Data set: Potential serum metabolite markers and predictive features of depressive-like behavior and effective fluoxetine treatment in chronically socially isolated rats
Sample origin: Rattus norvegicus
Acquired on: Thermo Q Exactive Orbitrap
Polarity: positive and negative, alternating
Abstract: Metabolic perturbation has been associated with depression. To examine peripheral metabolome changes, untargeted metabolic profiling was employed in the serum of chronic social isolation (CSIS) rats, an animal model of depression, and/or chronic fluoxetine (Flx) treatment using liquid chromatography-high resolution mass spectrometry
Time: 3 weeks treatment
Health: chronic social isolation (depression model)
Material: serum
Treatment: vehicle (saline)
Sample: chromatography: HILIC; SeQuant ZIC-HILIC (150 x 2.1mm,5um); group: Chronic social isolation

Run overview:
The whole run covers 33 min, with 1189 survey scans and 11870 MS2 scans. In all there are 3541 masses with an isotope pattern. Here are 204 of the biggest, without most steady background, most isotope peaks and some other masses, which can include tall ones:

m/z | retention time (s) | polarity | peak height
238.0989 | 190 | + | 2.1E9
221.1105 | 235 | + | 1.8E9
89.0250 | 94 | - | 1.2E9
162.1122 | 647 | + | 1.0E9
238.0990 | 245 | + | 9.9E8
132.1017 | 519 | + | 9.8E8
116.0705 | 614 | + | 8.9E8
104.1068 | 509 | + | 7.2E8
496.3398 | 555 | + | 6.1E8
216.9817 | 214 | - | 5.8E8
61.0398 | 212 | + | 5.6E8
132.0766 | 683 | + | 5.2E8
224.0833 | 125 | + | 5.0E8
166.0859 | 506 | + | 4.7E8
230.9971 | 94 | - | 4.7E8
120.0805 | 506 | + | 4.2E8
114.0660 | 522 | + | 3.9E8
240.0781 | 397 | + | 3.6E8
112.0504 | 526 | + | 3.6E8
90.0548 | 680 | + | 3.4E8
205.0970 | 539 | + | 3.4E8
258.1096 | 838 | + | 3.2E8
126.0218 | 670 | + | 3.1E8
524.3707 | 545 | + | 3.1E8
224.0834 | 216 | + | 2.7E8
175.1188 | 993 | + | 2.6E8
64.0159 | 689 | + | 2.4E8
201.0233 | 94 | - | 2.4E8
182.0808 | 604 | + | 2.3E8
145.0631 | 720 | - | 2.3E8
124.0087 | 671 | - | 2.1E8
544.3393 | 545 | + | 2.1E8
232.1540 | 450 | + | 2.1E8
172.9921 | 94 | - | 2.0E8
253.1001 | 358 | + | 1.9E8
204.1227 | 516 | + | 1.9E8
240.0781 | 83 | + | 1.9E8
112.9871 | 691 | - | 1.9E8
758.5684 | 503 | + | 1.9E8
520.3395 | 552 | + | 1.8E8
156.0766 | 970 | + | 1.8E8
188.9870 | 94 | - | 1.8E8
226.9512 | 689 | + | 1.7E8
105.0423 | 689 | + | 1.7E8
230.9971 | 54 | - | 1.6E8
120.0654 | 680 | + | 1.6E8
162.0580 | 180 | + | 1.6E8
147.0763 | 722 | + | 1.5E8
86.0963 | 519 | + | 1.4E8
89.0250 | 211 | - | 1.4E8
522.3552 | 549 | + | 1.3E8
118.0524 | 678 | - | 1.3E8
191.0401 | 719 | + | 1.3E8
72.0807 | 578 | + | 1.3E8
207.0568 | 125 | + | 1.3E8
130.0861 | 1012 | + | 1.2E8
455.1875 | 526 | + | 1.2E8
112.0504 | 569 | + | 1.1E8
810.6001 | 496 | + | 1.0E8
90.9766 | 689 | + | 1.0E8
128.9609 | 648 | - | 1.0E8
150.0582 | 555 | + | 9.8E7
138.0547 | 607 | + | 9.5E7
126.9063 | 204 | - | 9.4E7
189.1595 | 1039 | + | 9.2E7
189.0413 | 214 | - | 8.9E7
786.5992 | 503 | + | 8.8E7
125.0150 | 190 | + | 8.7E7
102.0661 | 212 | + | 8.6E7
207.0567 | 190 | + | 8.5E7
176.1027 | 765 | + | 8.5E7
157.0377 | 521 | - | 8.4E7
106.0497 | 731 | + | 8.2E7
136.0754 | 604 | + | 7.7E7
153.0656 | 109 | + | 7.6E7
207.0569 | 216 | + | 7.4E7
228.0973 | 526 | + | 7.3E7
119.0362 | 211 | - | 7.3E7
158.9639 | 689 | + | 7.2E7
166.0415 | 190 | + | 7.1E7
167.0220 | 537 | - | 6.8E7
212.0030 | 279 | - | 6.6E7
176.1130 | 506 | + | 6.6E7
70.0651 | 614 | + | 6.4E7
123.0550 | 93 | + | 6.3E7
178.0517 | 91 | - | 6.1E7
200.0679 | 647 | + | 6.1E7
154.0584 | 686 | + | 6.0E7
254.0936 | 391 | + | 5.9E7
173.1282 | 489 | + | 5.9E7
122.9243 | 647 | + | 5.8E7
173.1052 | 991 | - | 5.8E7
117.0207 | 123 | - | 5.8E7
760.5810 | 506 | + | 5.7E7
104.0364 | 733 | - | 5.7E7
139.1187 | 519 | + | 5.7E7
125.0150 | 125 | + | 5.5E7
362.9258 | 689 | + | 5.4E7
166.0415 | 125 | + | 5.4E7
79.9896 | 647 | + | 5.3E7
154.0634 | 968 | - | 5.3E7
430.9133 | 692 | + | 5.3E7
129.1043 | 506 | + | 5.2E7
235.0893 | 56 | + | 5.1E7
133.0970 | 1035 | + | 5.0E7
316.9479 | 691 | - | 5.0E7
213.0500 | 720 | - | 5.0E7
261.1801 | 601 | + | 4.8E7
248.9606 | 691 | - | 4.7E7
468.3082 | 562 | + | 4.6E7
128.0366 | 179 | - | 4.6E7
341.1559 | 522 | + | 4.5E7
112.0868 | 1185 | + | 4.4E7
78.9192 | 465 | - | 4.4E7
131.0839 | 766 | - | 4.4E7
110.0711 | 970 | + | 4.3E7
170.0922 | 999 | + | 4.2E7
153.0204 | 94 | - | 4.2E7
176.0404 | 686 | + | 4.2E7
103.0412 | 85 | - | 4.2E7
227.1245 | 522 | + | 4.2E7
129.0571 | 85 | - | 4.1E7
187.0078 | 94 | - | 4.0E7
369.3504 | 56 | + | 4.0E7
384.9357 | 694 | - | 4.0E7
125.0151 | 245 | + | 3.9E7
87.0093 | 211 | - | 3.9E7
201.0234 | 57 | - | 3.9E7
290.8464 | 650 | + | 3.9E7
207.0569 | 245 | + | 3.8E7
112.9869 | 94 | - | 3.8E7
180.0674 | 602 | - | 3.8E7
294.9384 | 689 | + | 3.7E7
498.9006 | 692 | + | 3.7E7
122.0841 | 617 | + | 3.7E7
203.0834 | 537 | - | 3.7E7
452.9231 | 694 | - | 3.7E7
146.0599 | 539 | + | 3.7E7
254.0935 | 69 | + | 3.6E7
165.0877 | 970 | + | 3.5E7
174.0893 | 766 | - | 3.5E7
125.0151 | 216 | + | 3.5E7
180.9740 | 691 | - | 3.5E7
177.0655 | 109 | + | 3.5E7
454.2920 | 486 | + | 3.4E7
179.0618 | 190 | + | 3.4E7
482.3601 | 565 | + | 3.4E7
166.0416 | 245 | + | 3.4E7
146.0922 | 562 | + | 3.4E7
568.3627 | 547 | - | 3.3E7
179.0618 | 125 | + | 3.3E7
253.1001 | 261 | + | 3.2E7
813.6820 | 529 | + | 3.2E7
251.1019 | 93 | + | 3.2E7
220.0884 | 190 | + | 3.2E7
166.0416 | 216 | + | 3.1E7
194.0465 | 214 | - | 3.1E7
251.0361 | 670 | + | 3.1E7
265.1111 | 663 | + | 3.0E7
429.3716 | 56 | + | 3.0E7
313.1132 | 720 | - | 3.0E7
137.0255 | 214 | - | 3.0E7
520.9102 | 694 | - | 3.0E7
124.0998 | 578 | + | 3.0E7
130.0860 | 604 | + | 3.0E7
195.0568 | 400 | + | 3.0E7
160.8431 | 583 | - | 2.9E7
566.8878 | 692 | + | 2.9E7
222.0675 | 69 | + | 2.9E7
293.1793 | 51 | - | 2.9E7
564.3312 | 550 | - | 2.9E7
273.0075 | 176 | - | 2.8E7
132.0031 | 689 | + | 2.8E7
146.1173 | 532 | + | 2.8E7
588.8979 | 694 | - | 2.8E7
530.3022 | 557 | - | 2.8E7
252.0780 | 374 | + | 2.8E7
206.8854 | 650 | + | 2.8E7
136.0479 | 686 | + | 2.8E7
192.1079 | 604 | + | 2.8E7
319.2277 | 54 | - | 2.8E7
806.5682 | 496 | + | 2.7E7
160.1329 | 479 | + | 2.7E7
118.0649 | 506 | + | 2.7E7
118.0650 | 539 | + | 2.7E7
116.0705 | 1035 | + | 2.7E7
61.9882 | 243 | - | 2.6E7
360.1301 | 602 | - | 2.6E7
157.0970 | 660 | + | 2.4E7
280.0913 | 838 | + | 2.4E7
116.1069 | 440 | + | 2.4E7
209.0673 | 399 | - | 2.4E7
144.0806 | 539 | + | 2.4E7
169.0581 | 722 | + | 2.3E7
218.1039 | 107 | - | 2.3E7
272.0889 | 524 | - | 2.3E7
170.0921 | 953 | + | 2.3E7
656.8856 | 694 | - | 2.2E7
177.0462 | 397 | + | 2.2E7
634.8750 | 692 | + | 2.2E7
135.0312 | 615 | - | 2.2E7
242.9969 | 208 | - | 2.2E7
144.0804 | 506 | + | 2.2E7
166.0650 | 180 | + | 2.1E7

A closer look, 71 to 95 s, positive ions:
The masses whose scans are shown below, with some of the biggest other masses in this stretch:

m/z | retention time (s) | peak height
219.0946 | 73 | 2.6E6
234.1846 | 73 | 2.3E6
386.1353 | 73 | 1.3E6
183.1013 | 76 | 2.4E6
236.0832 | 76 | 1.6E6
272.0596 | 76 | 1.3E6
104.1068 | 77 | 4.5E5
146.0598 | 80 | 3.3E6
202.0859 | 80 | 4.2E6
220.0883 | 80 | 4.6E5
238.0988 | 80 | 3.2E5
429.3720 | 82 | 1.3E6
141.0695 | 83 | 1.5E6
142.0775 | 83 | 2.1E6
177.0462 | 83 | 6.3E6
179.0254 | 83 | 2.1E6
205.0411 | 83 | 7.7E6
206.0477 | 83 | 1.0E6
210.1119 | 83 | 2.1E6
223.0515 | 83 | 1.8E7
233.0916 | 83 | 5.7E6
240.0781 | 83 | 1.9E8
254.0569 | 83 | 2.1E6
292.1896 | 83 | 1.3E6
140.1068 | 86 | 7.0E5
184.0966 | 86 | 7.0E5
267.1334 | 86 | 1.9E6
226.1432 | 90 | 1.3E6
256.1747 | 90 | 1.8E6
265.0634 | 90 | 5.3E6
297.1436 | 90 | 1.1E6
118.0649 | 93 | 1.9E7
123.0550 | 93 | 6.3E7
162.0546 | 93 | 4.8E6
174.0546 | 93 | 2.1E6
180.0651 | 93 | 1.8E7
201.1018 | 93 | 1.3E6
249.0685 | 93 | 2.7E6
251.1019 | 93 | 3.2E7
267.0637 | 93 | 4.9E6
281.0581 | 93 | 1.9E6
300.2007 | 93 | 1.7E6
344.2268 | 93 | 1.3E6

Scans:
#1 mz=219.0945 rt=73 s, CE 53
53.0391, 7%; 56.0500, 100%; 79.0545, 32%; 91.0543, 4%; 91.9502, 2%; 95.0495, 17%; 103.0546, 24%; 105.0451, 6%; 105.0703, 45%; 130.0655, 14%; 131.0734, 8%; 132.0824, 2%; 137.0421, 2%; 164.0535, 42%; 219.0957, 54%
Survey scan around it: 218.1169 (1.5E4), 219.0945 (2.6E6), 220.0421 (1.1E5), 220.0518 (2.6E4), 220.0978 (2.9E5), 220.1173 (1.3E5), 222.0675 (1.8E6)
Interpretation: C12H15N2S+; most likely C12H14N2S as [M+H]+. No structure assigned. Confidence 0.96. Class: Benzene and substituted derivatives.
Ranked candidates for C12H14N2S [M+H]+: C#CCNC(=S)Nc1c(C)cccc1C (in silico), p=13%; other, p=87%
Fragment ions: m/z 53.0391 C4H5+; m/z 56.0500 C3H6N+; m/z 79.0545 C6H7+; m/z 103.0546 C8H7+; m/z 105.0451 C6H5N2+; m/z 105.0703 C8H9+; m/z 130.0655 C9H8N+; m/z 164.0535 C9H10NS+; m/z 219.0957 precursor

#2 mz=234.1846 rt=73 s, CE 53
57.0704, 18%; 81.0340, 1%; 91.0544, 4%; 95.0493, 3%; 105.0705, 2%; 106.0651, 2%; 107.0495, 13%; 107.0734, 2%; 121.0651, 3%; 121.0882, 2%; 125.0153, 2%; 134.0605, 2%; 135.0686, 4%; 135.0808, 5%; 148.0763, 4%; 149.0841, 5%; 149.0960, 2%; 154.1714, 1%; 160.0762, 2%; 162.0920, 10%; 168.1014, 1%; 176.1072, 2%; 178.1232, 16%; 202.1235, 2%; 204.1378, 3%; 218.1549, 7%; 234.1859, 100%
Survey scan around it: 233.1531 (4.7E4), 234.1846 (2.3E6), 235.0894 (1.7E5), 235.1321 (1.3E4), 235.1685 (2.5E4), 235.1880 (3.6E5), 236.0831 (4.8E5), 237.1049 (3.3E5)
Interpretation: C15H24NO+; most likely C15H23NO as [M+H]+. No structure assigned. Confidence 0.93.
Ranked candidates for C15H23NO [M+H]+: 2,6-ditert-butyl-4-methanimidoylphenol, CC(C)(C)c1cc(C=N)cc(C(C)(C)C)c1O, p=14%; other, p=86%
Fragment ions: m/z 57.0704 C4H9+; m/z 81.0340 C5H5O+; m/z 91.0544 C7H7+; m/z 95.0493 C6H7O+; m/z 105.0705 C8H9+; m/z 106.0651 C7H8N+; m/z 107.0495 C7H7O+; m/z 121.0651 C8H9O+; m/z 121.0882 C8H11N+•; m/z 134.0605 C8H8NO+; m/z 135.0686 C8H9NO+•; m/z 135.0808 C9H11O+; m/z 148.0763 C9H10NO+; m/z 149.0841 C9H11NO+•; m/z 149.0960 C10H13O+; m/z 162.0920 C10H12NO+; m/z 176.1072 C11H14NO+; m/z 178.1232 C11H16NO+; m/z 218.1549 C14H20NO+; m/z 234.1859 precursor

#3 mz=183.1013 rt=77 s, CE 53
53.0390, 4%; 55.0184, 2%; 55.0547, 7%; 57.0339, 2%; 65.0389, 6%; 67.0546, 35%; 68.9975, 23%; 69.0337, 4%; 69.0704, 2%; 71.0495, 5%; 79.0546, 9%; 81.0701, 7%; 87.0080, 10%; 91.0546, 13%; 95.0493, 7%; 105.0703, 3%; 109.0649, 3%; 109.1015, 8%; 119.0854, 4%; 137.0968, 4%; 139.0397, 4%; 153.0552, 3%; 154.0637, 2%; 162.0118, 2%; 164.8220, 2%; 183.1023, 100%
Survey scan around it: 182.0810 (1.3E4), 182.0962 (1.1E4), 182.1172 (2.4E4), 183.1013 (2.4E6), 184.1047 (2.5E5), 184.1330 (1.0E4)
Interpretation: Ion formula C10H15O3+; adduct and structure open. Confidence 1.00. Class: Pyrans.
Fragment ions: m/z 53.0390 C4H5+; m/z 55.0184 C3H3O+; m/z 55.0547 C4H7+; m/z 57.0339 C3H5O+; m/z 65.0389 C5H5+; m/z 67.0546 C5H7+; m/z 68.9975 C3HO2+; m/z 69.0337 C4H5O+; m/z 69.0704 C5H9+; m/z 71.0495 C4H7O+; m/z 79.0546 C6H7+; m/z 81.0701 C6H9+; m/z 87.0080 C3H3O3+; m/z 91.0546 C7H7+; m/z 95.0493 C6H7O+; m/z 105.0703 C8H9+; m/z 109.0649 C7H9O+; m/z 109.1015 C8H13+; m/z 119.0854 C9H11+; m/z 137.0968 C9H13O+; m/z 139.0397 C7H7O3+; m/z 153.0552 C8H9O3+; m/z 183.1023 precursor

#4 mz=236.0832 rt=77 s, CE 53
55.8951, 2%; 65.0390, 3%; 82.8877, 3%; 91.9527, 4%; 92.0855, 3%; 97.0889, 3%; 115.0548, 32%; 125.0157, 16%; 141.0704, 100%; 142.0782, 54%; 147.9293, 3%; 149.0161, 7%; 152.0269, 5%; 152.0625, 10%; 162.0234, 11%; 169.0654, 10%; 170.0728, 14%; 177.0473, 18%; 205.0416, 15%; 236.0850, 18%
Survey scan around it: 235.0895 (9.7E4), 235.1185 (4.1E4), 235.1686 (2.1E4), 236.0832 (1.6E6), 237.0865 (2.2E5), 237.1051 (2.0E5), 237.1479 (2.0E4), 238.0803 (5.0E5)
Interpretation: Ion formula C13H15ClNO+; adduct and structure open. Confidence 0.99. Class: Benzene and substituted derivatives.
Fragment ions: m/z 115.0548 C9H7+; m/z 125.0157 C7H6Cl+; m/z 141.0704 C11H9+; m/z 142.0782 C11H10+•; m/z 149.0161 C9H6Cl+; m/z 152.0269 C8H7ClN+; m/z 152.0625 C12H8+•; m/z 162.0234 C10H7Cl+•; m/z 169.0654 C9H12ClN+•; m/z 170.0728 C9H13ClN+; m/z 177.0473 C11H10Cl+; m/z 205.0416 C12H10ClO+; m/z 236.0850 precursor

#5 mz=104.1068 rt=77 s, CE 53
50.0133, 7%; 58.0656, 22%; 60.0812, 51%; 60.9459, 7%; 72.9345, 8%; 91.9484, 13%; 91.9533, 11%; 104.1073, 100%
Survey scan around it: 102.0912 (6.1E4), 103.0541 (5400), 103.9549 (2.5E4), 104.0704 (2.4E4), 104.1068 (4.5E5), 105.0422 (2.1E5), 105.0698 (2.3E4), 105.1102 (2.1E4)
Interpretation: Ion formula C5H14NO+; adduct and structure open. Confidence 1.00. Class: Organonitrogen compounds.
Fragment ions: m/z 58.0656 C3H8N+; m/z 60.0812 C3H10N+; m/z 104.1073 precursor

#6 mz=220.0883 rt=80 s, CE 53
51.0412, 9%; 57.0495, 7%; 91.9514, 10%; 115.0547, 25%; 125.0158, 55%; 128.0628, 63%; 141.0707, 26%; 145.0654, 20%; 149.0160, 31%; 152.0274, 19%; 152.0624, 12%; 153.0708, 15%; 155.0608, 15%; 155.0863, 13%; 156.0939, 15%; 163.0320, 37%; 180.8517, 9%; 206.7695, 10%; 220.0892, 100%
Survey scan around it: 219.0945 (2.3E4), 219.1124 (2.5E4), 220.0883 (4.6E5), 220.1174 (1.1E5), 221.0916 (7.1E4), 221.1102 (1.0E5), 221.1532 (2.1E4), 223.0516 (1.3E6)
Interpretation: Ion formula C13H15ClN+; adduct and structure open. Confidence 0.98. Class: Benzene and substituted derivatives.
Fragment ions: m/z 115.0547 C9H7+; m/z 125.0158 C7H6Cl+; m/z 128.0628 C10H8+•; m/z 141.0707 C11H9+; m/z 149.0160 C9H6Cl+; m/z 152.0274 C8H7ClN+; m/z 155.0863 C12H11+; m/z 156.0939 C12H12+•; m/z 163.0320 C10H8Cl+; m/z 220.0892 precursor

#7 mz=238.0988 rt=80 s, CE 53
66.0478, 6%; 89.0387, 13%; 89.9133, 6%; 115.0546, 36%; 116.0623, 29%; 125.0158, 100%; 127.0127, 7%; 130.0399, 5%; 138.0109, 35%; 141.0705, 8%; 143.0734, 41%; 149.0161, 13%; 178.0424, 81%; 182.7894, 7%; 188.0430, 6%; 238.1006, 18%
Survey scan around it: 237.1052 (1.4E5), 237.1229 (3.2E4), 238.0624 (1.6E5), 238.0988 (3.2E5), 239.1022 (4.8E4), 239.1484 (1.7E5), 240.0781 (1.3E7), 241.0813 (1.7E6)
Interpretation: C13H17ClNO+; most likely C13H16ClNO as [M+H]+. No structure assigned. Confidence 0.75.
Ranked candidates for C13H16ClNO [M+H]+: Ketamine, CNC1(c2ccccc2Cl)CCCCC1=O, p=44%; N-[(4-chlorophenyl)-cyclohexylmethylidene]hydroxylamine, ON=C(c1ccc(Cl)cc1)C1CCCCC1, p=5%; other, p=51%
Fragment ions: m/z 89.0387 C7H5+; m/z 115.0546 C9H7+; m/z 116.0623 C9H8+•; m/z 125.0158 C7H6Cl+; m/z 138.0109 C7H5ClN+; m/z 141.0705 C11H9+; m/z 143.0734 C10H9N+•; m/z 149.0161 C9H6Cl+; m/z 178.0424 C10H9ClN+; m/z 238.1006 precursor

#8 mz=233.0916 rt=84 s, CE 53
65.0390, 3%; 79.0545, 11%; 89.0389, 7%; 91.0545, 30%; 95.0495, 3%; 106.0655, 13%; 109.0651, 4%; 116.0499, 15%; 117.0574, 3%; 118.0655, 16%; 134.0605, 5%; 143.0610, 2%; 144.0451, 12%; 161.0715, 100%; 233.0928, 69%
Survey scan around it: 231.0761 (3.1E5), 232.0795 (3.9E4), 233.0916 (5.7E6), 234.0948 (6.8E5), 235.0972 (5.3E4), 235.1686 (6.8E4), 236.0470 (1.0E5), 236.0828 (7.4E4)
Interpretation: C12H13N2O3+; most likely C12H12N2O3 as [M+H]+. No structure assigned. Confidence 1.00. Class: Diazanaphthalenes.
Ranked candidates for C12H12N2O3 [M+H]+: 3-(8-methyl-4-oxoquinazolin-3-yl)propanoic acid, Cc1cccc2c(=O)n(CCC(=O)O)cnc12, p=44%; 3-(6-methyl-4-oxoquinazolin-3-yl)propanoic acid, Cc1ccc2ncn(CCC(=O)O)c(=O)c2c1, p=6%; 3-(5-methyl-4-oxoquinazolin-3-yl)propanoic acid, Cc1cccc2ncn(CCC(=O)O)c(=O)c12, p=4%; other, p=46%
Fragment ions: m/z 79.0545 C6H7+; m/z 89.0389 C7H5+; m/z 91.0545 C7H7+; m/z 106.0655 C7H8N+; m/z 116.0499 C8H6N+; m/z 118.0655 C8H8N+; m/z 134.0605 C8H8NO+; m/z 144.0451 C9H6NO+; m/z 161.0715 C9H9N2O+; m/z 233.0928 precursor

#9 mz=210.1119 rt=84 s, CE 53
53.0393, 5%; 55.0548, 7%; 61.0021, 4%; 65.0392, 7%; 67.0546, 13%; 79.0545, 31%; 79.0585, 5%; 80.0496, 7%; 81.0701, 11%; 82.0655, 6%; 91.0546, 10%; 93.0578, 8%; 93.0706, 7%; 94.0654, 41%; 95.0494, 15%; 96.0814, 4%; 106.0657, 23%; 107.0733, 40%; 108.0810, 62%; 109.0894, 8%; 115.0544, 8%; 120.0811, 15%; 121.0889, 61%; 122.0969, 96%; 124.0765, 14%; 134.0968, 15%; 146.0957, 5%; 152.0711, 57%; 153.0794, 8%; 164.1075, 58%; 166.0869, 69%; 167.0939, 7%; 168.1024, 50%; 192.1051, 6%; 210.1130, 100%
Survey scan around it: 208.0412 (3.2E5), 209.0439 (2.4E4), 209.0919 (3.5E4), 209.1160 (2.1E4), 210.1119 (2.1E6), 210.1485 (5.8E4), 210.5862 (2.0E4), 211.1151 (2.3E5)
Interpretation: C11H16NO3+; most likely C11H15NO3 as [M+H]+. No structure assigned. Confidence 0.76. Class: Carboxylic acids and derivatives.
Fragment ions: m/z 53.0393 C4H5+; m/z 55.0548 C4H7+; m/z 65.0392 C5H5+; m/z 67.0546 C5H7+; m/z 79.0545 C6H7+; m/z 80.0496 C5H6N+; m/z 81.0701 C6H9+; m/z 82.0655 C5H8N+; m/z 91.0546 C7H7+; m/z 93.0706 C7H9+; m/z 94.0654 C6H8N+; m/z 95.0494 C6H7O+; m/z 96.0814 C6H10N+; m/z 106.0657 C7H8N+; m/z 107.0733 C7H9N+•; m/z 108.0810 C7H10N+; m/z 115.0544 C9H7+; m/z 120.0811 C8H10N+; m/z 121.0889 C8H11N+•; m/z 122.0969 C8H12N+; m/z 124.0765 C7H10NO+; m/z 134.0968 C9H12N+; m/z 152.0711 C8H10NO2+; m/z 164.1075 C10H14NO+; m/z 166.0869 C9H12NO2+; m/z 168.1024 C9H14NO2+; m/z 210.1130 precursor

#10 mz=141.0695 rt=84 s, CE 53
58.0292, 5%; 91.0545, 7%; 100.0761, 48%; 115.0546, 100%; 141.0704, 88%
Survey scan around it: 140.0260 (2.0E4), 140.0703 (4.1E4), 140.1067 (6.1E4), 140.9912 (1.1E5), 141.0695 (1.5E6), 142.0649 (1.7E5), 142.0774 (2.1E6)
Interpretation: Ion formula C11H9+; adduct and structure open. Possibly formed in the source. Confidence 0.97.
Fragment ions: m/z 91.0545 C7H7+; m/z 115.0546 C9H7+; m/z 141.0704 precursor

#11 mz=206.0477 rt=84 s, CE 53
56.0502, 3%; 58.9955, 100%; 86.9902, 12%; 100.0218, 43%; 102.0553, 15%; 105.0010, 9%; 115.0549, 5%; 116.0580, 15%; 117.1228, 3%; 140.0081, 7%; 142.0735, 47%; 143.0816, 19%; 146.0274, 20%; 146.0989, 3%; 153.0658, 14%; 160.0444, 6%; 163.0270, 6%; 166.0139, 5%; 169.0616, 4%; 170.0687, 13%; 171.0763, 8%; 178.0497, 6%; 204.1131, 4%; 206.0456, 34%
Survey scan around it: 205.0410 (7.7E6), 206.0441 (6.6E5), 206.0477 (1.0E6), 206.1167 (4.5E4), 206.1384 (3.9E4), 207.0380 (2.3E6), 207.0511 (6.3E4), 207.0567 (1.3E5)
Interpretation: C7H12NO4S+; most likely C7H11NO4S as [M+H]+. No structure assigned. Confidence 0.98. Class: Carboxylic acids and derivatives.
Fragment ions: m/z 58.9955 C2H3S+; m/z 86.9902 C3H3OS+; m/z 100.0218 C4H6NS+; m/z 102.0553 C4H8NO2+; m/z 105.0010 C3H5O2S+; m/z 146.0274 C5H8NO2S+

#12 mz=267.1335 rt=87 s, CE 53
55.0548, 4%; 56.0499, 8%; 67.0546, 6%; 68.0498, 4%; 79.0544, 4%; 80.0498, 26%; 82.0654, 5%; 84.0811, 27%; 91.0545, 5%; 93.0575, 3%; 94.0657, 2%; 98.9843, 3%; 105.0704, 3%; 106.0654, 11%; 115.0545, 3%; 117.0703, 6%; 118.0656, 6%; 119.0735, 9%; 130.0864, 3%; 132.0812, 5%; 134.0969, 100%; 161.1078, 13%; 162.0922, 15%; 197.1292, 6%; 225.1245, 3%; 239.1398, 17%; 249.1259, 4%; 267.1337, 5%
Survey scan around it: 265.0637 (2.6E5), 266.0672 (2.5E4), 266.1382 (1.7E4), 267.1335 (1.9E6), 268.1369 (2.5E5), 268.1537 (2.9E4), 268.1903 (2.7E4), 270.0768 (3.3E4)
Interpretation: C13H19N2O4+; most likely C13H18N2O4 as [M+H]+. No structure assigned. Confidence 0.90. Class: Carboxylic acids and derivatives.
Ranked candidates for C13H18N2O4 [M+H]+: CC(=O)NC(CCCCn1cccc1C=O)C(=O)O (in silico), p=22%; other, p=78%
Fragment ions: m/z 55.0548 C4H7+; m/z 56.0499 C3H6N+; m/z 67.0546 C5H7+; m/z 79.0544 C6H7+; m/z 80.0498 C5H6N+; m/z 82.0654 C5H8N+; m/z 84.0811 C5H10N+; m/z 91.0545 C7H7+; m/z 106.0654 C7H8N+; m/z 117.0703 C9H9+; m/z 118.0656 C8H8N+; m/z 132.0812 C9H10N+; m/z 134.0969 C9H12N+; m/z 161.1078 C10H13N2+; m/z 162.0922 C10H12NO+; m/z 197.1292 C10H17N2O2+; m/z 239.1398 C12H19N2O3+; m/z 267.1337 precursor

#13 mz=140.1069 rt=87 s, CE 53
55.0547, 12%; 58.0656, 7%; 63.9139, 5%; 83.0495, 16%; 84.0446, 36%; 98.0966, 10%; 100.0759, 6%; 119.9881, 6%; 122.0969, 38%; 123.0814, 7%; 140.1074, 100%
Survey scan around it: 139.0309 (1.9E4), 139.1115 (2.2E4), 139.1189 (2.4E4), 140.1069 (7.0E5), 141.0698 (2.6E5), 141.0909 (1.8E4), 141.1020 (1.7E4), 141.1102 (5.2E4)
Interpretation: Ion formula C8H14NO+; adduct and structure open. Confidence 1.00.
Fragment ions: m/z 55.0547 C4H7+; m/z 58.0656 C3H8N+; m/z 83.0495 C5H7O+; m/z 84.0446 C4H6NO+; m/z 98.0966 C6H12N+; m/z 100.0759 C5H10NO+; m/z 122.0969 C8H12N+; m/z 123.0814 C8H11O+; m/z 140.1074 precursor

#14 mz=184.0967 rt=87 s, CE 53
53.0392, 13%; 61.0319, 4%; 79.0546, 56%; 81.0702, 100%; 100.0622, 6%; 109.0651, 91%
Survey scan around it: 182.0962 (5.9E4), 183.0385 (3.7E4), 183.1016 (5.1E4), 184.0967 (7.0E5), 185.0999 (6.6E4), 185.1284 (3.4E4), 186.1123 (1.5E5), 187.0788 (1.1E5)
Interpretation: Ion formula C9H14NO3+; adduct and structure open. Confidence 1.00. Class: Carboxylic acids and derivatives.
Fragment ions: m/z 53.0392 C4H5+; m/z 79.0546 C6H7+; m/z 81.0702 C6H9+; m/z 109.0651 C7H9O+

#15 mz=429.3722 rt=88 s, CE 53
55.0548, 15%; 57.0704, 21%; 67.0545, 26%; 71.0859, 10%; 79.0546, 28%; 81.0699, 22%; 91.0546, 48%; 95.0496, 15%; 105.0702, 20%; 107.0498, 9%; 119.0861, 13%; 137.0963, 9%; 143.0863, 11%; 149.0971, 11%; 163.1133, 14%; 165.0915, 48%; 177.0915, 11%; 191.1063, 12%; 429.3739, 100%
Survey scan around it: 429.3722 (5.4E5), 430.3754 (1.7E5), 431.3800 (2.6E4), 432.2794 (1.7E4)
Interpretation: Ion formula C29H49O2+; adduct and structure open. Confidence 0.97.
Fragment ions: m/z 55.0548 C4H7+; m/z 57.0704 C4H9+; m/z 67.0545 C5H7+; m/z 71.0859 C5H11+; m/z 79.0546 C6H7+; m/z 81.0699 C6H9+; m/z 91.0546 C7H7+; m/z 95.0496 C6H7O+; m/z 105.0702 C8H9+; m/z 107.0498 C7H7O+; m/z 119.0861 C9H11+; m/z 137.0963 C9H13O+; m/z 143.0863 C11H11+; m/z 149.0971 C10H13O+; m/z 163.1133 C11H15O+; m/z 165.0915 C10H13O2+; m/z 177.0915 C11H13O2+; m/z 429.3739 precursor

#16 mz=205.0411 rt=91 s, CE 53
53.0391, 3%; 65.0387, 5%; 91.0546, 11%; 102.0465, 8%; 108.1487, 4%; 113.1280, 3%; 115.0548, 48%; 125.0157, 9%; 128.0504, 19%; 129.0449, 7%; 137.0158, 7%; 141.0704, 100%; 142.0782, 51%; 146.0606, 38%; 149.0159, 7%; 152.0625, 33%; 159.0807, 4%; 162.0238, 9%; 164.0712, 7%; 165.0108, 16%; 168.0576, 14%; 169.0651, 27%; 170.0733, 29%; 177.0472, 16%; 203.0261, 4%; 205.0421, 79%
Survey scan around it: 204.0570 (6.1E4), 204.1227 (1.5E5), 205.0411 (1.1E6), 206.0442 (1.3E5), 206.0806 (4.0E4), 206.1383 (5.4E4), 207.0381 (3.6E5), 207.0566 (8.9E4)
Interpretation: Ion formula C12H10ClO+; adduct and structure open. Confidence 0.99.
Fragment ions: m/z 65.0387 C5H5+; m/z 91.0546 C7H7+; m/z 115.0548 C9H7+; m/z 125.0157 C7H6Cl+; m/z 137.0158 C8H6Cl+; m/z 141.0704 C11H9+; m/z 142.0782 C11H10+•; m/z 149.0159 C9H6Cl+; m/z 152.0625 C12H8+•; m/z 165.0108 C9H6ClO+; m/z 169.0651 C12H9O+; m/z 170.0733 C12H10O+•; m/z 177.0472 C11H10Cl+; m/z 205.0421 precursor

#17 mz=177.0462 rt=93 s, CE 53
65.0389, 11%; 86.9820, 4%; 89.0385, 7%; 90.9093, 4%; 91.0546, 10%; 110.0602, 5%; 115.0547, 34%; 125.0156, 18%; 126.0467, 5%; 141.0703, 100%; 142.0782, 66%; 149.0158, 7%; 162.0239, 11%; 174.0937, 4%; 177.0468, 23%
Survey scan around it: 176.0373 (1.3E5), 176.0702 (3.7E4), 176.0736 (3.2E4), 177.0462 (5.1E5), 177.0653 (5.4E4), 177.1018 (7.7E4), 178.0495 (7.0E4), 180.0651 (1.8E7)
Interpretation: Ion formula C11H10Cl+; adduct and structure open. Possibly formed in the source. Confidence 0.99.
Fragment ions: m/z 65.0389 C5H5+; m/z 89.0385 C7H5+; m/z 91.0546 C7H7+; m/z 115.0547 C9H7+; m/z 125.0156 C7H6Cl+; m/z 141.0703 C11H9+; m/z 142.0782 C11H10+•; m/z 149.0158 C9H6Cl+; m/z 162.0239 C10H7Cl+•; m/z 177.0468 precursor

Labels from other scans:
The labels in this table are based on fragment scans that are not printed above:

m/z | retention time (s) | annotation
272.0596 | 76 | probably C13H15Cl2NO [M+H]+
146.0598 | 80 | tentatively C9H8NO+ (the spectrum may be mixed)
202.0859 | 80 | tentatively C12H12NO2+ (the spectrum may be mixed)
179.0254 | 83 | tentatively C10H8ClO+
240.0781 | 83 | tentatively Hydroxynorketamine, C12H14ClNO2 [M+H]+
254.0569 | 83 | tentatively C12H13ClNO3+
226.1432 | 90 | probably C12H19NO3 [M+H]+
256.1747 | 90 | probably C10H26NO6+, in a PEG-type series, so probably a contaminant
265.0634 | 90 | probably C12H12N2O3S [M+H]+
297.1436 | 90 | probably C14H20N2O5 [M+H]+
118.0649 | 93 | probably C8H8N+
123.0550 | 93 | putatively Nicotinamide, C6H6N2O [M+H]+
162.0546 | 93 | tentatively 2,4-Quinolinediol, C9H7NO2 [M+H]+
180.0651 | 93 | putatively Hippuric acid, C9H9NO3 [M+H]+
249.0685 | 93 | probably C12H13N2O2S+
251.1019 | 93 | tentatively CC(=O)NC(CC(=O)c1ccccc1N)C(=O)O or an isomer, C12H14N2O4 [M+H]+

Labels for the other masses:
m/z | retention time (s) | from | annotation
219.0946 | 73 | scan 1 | probably C12H14N2S [M+H]+
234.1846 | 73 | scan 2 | probably C15H23NO [M+H]+
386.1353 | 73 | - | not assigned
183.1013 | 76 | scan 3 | C10H15O3+
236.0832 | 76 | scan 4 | C13H15ClNO+
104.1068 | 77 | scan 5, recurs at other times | C5H14NO+ (perhaps background, or a peak's tail)
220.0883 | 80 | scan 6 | C13H15ClN+
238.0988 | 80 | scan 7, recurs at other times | probably C13H16ClNO [M+H]+ (perhaps background, or a peak's tail)
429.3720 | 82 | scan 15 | C29H49O2+
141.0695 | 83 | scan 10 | probably C11H9+
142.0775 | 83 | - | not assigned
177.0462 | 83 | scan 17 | C11H10Cl+
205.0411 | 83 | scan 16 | C12H10ClO+
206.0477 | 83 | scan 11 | probably C7H11NO4S [M+H]+
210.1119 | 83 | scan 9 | probably C11H15NO3 [M+H]+
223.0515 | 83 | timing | probably [M+H-NH3]+ of the molecule that gives 240.0781 (tentatively Hydroxynorketamine)
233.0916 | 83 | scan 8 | probably C12H12N2O3 [M+H]+
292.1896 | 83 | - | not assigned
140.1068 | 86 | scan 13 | C8H14NO+
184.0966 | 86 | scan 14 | C9H14NO3+
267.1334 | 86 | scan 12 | probably C13H18N2O4 [M+H]+
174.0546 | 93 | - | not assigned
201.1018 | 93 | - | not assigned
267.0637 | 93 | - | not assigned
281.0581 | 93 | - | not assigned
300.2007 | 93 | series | likely a PEG-type polymer or detergent, in a series 44.026 Da apart in neutral mass
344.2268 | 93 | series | likely a PEG-type polymer or detergent, in a series 44.026 Da apart in neutral mass

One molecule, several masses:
- At 83 s, 2 masses probably come from one molecule, tentatively Hydroxynorketamine (C12H14ClNO2): 240.0781 [M+H]+ and 223.0515 [M+H-NH3]+.